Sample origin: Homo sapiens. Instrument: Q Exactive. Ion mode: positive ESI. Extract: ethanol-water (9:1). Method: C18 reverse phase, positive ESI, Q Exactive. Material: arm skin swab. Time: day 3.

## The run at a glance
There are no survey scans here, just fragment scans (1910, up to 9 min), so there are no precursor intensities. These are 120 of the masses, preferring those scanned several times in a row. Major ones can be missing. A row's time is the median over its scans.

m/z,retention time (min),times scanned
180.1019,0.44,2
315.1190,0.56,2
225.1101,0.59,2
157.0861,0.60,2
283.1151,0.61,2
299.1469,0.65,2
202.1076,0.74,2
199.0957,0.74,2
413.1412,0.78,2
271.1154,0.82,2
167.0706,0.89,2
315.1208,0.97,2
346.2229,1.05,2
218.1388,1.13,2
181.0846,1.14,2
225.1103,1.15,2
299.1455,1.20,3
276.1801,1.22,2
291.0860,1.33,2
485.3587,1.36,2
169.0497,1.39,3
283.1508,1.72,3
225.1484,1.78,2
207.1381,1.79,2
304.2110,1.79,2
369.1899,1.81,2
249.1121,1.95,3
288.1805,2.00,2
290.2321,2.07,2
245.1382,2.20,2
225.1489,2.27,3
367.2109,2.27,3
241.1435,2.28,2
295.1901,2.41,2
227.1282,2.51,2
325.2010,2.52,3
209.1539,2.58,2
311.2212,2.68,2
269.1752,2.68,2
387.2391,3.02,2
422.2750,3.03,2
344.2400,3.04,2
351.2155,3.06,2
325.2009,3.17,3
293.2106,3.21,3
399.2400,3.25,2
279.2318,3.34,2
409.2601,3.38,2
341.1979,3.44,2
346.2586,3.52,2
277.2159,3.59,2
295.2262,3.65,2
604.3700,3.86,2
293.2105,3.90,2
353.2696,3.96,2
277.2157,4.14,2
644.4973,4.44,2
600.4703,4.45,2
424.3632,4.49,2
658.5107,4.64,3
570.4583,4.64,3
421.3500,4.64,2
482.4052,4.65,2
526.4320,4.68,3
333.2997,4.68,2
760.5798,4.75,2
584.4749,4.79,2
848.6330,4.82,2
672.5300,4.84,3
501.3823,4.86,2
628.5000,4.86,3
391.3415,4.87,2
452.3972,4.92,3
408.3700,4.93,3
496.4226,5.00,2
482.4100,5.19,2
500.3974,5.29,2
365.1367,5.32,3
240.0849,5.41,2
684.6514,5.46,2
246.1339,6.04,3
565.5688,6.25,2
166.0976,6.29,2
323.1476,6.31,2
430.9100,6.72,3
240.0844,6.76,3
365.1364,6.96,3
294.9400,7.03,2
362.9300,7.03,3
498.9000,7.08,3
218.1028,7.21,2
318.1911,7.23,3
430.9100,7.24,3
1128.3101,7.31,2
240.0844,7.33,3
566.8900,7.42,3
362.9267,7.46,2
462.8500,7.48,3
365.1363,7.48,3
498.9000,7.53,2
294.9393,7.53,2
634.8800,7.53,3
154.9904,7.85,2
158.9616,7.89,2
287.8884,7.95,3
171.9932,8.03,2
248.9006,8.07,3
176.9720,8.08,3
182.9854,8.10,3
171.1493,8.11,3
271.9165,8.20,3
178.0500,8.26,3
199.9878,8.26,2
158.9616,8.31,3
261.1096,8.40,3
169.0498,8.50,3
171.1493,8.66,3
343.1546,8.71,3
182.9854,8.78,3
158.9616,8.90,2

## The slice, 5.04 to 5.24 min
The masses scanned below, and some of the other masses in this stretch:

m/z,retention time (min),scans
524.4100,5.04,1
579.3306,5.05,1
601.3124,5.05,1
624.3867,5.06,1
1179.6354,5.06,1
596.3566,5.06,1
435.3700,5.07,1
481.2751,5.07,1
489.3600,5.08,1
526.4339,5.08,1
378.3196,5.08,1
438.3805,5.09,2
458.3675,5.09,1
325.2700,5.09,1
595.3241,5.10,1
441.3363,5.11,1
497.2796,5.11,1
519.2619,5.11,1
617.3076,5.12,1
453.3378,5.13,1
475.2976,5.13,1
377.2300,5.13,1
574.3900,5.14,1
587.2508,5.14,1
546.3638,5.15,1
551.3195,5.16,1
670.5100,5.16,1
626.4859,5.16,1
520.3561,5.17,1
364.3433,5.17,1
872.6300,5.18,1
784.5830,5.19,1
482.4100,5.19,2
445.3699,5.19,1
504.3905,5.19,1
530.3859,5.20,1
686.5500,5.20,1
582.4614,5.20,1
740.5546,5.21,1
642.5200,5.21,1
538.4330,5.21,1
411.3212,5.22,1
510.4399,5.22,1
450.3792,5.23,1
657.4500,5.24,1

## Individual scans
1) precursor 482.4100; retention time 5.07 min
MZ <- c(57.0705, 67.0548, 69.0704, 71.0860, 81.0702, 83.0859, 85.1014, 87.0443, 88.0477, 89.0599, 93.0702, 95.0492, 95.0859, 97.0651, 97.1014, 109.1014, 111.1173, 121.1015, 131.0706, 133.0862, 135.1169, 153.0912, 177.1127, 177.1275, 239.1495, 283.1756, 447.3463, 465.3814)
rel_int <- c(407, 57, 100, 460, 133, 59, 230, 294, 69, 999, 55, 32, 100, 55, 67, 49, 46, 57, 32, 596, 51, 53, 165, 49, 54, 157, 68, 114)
By mass alone: 89.0599 C4H9O2+, 87.0443 C4H7O2+, 85.1014 C6H13+, 71.0860 C5H11+, 57.0705 C4H9+.

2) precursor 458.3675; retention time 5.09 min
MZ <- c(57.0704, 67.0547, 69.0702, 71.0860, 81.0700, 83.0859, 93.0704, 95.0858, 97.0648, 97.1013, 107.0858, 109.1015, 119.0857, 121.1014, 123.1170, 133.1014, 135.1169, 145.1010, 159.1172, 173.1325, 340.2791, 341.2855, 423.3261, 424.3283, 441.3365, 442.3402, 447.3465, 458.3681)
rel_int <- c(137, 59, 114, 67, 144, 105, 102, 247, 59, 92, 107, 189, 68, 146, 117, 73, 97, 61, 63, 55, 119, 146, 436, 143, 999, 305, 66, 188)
By mass alone: 121.1014 C9H13+, 109.1015 C8H13+, 95.0858 C7H11+, 81.0700 C6H9+, 57.0704 C4H9+.

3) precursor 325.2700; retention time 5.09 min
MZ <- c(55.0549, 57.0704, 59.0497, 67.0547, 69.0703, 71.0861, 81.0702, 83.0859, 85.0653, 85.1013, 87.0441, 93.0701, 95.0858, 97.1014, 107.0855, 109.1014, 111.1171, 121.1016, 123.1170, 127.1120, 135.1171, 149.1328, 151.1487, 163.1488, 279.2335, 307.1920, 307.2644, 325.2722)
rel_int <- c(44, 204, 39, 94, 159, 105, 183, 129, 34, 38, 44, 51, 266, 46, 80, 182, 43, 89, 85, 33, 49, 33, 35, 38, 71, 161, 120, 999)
By mass alone: 109.1014 C8H13+, 95.0858 C7H11+, 81.0702 C6H9+, 69.0703 C5H9+, 57.0704 C4H9+.

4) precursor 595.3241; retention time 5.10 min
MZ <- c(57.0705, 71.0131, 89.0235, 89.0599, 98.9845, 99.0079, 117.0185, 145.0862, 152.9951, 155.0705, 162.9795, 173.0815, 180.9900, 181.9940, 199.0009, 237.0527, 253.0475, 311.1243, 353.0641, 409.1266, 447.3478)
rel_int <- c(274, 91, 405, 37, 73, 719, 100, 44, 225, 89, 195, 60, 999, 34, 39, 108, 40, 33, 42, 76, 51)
Ion formula probably C28H52O11P+.

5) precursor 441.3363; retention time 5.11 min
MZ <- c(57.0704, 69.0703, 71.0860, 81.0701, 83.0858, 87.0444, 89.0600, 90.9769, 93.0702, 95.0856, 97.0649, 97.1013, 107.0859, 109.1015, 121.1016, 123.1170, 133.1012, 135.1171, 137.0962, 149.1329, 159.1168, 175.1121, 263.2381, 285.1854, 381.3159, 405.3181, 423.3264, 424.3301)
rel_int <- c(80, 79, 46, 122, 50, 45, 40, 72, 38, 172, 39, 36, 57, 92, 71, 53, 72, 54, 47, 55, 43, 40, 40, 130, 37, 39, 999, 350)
Losses from the precursor: H2O to 423.3264. Likely formula C29H44O3 ([M+H]+, ion C29H45O3+).

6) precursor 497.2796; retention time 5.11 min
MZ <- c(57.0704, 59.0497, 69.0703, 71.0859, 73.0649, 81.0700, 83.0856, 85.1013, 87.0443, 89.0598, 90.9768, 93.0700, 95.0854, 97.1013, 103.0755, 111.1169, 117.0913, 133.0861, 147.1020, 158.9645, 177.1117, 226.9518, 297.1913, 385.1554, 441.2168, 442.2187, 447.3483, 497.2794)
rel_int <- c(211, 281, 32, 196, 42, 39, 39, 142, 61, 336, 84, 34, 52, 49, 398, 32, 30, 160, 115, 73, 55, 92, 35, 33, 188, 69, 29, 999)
Losses from the precursor: C4H8 to 441.2168. Composition C28H43NaO4P+; not identified further. Another ion of the same compound would help confirm this.

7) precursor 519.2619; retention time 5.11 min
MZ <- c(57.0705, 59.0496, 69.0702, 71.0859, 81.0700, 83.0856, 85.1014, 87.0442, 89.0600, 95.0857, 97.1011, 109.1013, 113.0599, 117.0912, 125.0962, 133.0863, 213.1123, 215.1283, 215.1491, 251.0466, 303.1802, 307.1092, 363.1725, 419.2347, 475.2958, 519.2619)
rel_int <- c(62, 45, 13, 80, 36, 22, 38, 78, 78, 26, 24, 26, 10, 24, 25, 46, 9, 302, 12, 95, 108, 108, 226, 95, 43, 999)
By mass alone: 89.0600 C4H9O2+, 87.0442 C4H7O2+, 71.0859 C5H11+, 59.0496 C3H7O+, 57.0705 C4H9+. Formula candidates: C25H45O7P2+ 0.10.

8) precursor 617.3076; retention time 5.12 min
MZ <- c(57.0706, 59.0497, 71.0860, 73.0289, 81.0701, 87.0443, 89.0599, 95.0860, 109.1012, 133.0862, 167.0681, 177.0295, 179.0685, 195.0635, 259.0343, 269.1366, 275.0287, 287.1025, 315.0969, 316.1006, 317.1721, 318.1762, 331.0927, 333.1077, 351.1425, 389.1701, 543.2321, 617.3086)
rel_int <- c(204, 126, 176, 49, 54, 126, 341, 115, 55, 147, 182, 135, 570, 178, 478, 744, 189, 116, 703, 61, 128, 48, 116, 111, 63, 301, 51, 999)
By mass alone: 89.0599 C4H9O2+, 87.0443 C4H7O2+, 71.0860 C5H11+, 59.0497 C3H7O+, 57.0706 C4H9+.

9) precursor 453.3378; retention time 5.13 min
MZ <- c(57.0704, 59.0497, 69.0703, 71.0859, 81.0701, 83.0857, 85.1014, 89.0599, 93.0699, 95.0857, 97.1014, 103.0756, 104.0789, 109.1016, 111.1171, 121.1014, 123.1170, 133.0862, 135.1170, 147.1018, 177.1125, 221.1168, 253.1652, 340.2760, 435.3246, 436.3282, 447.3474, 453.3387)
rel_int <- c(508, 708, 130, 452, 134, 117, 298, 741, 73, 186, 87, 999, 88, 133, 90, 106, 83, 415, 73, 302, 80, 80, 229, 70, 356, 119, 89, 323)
Composition C30H45O3+; not identified further. A better scan would help confirm this.

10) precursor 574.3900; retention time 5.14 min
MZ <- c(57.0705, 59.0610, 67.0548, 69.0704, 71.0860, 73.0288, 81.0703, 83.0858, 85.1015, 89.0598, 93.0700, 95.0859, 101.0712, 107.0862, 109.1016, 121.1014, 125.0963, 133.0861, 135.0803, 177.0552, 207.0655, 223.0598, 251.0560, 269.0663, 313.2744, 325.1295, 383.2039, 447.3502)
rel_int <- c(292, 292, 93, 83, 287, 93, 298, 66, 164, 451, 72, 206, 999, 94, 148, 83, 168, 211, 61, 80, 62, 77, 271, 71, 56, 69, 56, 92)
By mass alone: 101.0712 C4H9N2O+, 89.0598 C4H9O2+, 81.0703 C6H9+, 59.0610 C2H7N2+, 57.0705 C4H9+.

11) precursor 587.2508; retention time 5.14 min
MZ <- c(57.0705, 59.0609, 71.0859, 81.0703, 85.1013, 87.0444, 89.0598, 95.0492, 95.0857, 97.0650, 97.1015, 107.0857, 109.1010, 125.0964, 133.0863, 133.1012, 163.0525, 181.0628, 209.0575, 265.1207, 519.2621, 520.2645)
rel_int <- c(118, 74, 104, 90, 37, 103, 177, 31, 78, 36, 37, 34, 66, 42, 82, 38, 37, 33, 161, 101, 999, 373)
By mass alone: 89.0598 C4H9O2+, 87.0444 C4H7O2+, 81.0703 C6H9+, 71.0859 C5H11+, 57.0705 C4H9+.

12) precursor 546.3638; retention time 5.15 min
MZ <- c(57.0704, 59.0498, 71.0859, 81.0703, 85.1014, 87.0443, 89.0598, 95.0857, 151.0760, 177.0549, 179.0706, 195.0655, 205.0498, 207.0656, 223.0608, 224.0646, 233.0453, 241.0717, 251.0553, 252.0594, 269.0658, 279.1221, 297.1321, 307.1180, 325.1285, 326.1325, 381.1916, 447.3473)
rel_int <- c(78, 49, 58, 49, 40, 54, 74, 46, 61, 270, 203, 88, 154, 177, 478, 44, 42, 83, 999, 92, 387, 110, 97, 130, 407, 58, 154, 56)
Likely formula C28H48O9 ([M+NH4]+, ion C28H52NO9+).

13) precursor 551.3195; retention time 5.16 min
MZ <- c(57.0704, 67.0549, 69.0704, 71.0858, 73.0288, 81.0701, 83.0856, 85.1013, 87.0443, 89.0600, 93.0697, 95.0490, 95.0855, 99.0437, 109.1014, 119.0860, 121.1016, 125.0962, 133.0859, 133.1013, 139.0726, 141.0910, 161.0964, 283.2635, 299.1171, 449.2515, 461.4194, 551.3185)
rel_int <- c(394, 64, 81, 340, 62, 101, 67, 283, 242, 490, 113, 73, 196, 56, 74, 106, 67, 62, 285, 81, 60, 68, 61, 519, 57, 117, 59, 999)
Elutes with scan 12, and together they fit one molecule, C28H48O9, as [M+NH4]+ there and [M+Na]+ here. The ion is then C28H48NaO9+.

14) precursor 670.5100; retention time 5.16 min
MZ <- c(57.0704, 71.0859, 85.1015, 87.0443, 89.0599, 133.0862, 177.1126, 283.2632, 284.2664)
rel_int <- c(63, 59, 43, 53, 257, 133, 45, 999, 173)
Likely CCCCCCCCCCCCCCCC(=O)OCCOCCOCCOCCOCCOCCOCCOCCOCCO or a close isomer (C34H68O11, [M+NH4]+). Likely class: Fatty Acyls.

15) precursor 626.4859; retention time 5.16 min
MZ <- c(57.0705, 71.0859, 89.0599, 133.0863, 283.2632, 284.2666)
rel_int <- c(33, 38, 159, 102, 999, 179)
Likely CCCCCCCCCCCCCCCC(=O)OCCOCCOCCOCCOCCOCCOCCOCCO or a close isomer (C32H64O10, [M+NH4]+). Likely class: Fatty Acyls.

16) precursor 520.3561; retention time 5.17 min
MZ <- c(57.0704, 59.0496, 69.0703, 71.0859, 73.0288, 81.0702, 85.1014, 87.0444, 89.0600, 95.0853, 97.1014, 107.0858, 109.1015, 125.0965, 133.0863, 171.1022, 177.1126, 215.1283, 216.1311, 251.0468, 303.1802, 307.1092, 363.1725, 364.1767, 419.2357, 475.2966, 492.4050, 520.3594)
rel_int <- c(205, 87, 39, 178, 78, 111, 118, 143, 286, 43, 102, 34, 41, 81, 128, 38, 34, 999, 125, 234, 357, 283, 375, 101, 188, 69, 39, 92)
By mass alone: 89.0600 C4H9O2+, 87.0444 C4H7O2+, 85.1014 C6H13+, 71.0859 C5H11+, 57.0704 C4H9+.

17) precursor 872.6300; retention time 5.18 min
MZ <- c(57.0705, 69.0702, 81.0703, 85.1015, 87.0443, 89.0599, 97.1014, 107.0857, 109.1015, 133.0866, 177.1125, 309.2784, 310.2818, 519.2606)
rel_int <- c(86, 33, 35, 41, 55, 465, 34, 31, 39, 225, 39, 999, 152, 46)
Fragment formulas: 309.2784 C20H37O2+, 133.0866 C6H13O3+, 89.0599 C4H9O2+, 87.0443 C4H7O2+, 85.1015 C6H13+, 57.0705 C4H9+. Likely formula C44H86O15 ([M+NH4]+, ion C44H90NO15+).
Ranked candidates for C44H86O15 [M+NH4]+:
  CCCCCCCCC=CCCCCCCCC(=O)OCCOCCOCCOCCOCCOCCOCCOCCOCCOCCOCCOCCOCCO (in silico), p=0.20
  none of these, p=0.80

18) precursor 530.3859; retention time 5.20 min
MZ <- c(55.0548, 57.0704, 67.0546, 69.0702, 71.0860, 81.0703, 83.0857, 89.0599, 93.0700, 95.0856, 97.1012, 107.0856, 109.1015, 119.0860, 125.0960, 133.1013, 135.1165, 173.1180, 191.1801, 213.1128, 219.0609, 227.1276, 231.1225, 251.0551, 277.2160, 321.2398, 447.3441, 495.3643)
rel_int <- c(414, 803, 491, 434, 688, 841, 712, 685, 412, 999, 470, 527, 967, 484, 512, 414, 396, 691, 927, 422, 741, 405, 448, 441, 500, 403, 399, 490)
By mass alone: 109.1015 C8H13+, 95.0856 C7H11+, 83.0857 C6H11+, 81.0703 C6H9+, 57.0704 C4H9+.

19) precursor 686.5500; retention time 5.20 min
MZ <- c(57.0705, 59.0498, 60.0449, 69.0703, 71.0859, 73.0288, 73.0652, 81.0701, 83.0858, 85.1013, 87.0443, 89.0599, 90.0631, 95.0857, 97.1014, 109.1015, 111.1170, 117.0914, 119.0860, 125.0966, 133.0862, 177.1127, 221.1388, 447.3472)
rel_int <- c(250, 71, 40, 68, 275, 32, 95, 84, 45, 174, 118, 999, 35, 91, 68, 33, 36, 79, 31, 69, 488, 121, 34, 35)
By mass alone: 89.0599 C4H9O2+, 87.0443 C4H7O2+, 85.1013 C6H13+, 71.0859 C5H11+, 57.0705 C4H9+.

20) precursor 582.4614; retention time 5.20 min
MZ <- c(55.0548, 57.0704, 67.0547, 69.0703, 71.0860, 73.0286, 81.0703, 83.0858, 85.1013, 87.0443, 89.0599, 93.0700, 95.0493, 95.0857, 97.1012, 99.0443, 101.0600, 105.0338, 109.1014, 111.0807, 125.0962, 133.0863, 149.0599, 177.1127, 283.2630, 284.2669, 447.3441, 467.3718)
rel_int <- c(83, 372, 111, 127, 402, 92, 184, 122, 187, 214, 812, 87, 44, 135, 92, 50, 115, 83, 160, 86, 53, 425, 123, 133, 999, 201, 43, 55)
Peaks explained: 283.2630 C18H35O2+, 133.0863 C6H13O3+, 89.0599 C4H9O2+, 71.0860 C5H11+. Tentatively CCCCCCCCCCCCCCCC(=O)OCCOCCOCCOCCOCCOCCOCCO or a related isomer (C30H60O9, [M+NH4]+).

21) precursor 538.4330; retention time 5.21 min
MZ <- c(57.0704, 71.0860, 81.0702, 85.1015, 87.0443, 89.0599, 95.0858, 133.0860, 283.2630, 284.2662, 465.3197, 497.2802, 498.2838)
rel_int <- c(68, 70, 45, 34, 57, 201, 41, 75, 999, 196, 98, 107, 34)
Assigned ions: 283.2630 C18H35O2+, 71.0860 C5H11+, 57.0704 C4H9+. Tentatively CCCCCCCCCCCCCCCC(=O)OCCOCCOCCOCCOCCOCCO or a related isomer (C28H56O8, [M+NH4]+).

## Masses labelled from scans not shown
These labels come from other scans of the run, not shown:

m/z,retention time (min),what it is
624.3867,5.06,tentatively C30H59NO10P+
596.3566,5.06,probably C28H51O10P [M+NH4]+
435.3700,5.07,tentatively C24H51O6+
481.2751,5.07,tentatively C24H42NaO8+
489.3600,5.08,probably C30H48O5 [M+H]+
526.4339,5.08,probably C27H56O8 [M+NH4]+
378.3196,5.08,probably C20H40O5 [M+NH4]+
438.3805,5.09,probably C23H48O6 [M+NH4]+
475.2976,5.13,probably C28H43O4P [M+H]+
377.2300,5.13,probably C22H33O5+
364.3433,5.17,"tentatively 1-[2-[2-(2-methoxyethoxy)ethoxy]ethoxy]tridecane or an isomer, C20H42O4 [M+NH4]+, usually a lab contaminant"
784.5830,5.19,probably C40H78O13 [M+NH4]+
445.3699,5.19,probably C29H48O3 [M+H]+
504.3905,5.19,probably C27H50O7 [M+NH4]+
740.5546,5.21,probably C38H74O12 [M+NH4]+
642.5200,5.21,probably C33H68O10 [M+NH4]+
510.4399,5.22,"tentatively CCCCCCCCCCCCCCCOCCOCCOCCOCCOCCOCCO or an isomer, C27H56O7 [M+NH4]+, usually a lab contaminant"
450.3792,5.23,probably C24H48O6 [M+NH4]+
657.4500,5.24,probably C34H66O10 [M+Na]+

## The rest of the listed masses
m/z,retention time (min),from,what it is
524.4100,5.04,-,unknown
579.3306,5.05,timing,probably [M+H]+ of the molecule that gives 596.3566 (C28H51O10P)
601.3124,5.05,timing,probably [M+Na]+ of the molecule that gives 596.3566 (C28H51O10P)
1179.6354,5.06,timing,probably [2M+Na]+ of the molecule that gives 596.3566 (C28H51O10P)
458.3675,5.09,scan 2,unknown
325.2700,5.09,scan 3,unknown
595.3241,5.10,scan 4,tentatively C28H52O11P+
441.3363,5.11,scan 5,probably C29H44O3 [M+H]+
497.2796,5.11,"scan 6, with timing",probably [M+Na]+ of the molecule that gives 475.2976 (C28H43O4P)
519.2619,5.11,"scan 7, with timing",probably [M+2Na-H]+ of the molecule that gives 475.2976 (C28H43O4P)
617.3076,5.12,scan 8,unknown
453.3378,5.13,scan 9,probably C30H45O3+
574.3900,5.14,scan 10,unknown
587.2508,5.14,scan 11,unknown
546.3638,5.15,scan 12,probably C28H48O9 [M+NH4]+
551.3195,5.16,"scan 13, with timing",probably [M+Na]+ of the molecule that gives 546.3638 (C28H48O9)
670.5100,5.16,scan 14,"likely CCCCCCCCCCCCCCCC(=O)OCCOCCOCCOCCOCCOCCOCCOCCOCCO or an isomer, C34H68O11 [M+NH4]+, usually a lab contaminant"
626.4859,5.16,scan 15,"likely CCCCCCCCCCCCCCCC(=O)OCCOCCOCCOCCOCCOCCOCCOCCO or an isomer, C32H64O10 [M+NH4]+, usually a lab contaminant"
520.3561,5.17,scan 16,unknown
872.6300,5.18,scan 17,probably C44H86O15 [M+NH4]+
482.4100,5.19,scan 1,unknown
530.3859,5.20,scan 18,unknown
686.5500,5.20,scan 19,unknown
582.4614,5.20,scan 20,"tentatively CCCCCCCCCCCCCCCC(=O)OCCOCCOCCOCCOCCOCCOCCO or an isomer, C30H60O9 [M+NH4]+, usually a lab contaminant"
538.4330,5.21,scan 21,"tentatively CCCCCCCCCCCCCCCC(=O)OCCOCCOCCOCCOCCOCCO or an isomer, C28H56O8 [M+NH4]+, usually a lab contaminant"
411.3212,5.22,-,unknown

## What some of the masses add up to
- At 5.06 min, 4 masses probably come from one molecule, C28H51O10P: 596.3566 [M+NH4]+, 579.3306 [M+H]+, 601.3124 [M+Na]+ and 1179.6354 [2M+Na]+.
- At 5.13 min, 3 masses probably come from one molecule, C28H43O4P: 475.2976 [M+H]+, 497.2796 [M+Na]+ and 519.2619 [M+2Na-H]+.
- At 5.15 min, 2 masses probably come from one molecule, C28H48O9: 546.3638 [M+NH4]+ and 551.3195 [M+Na]+.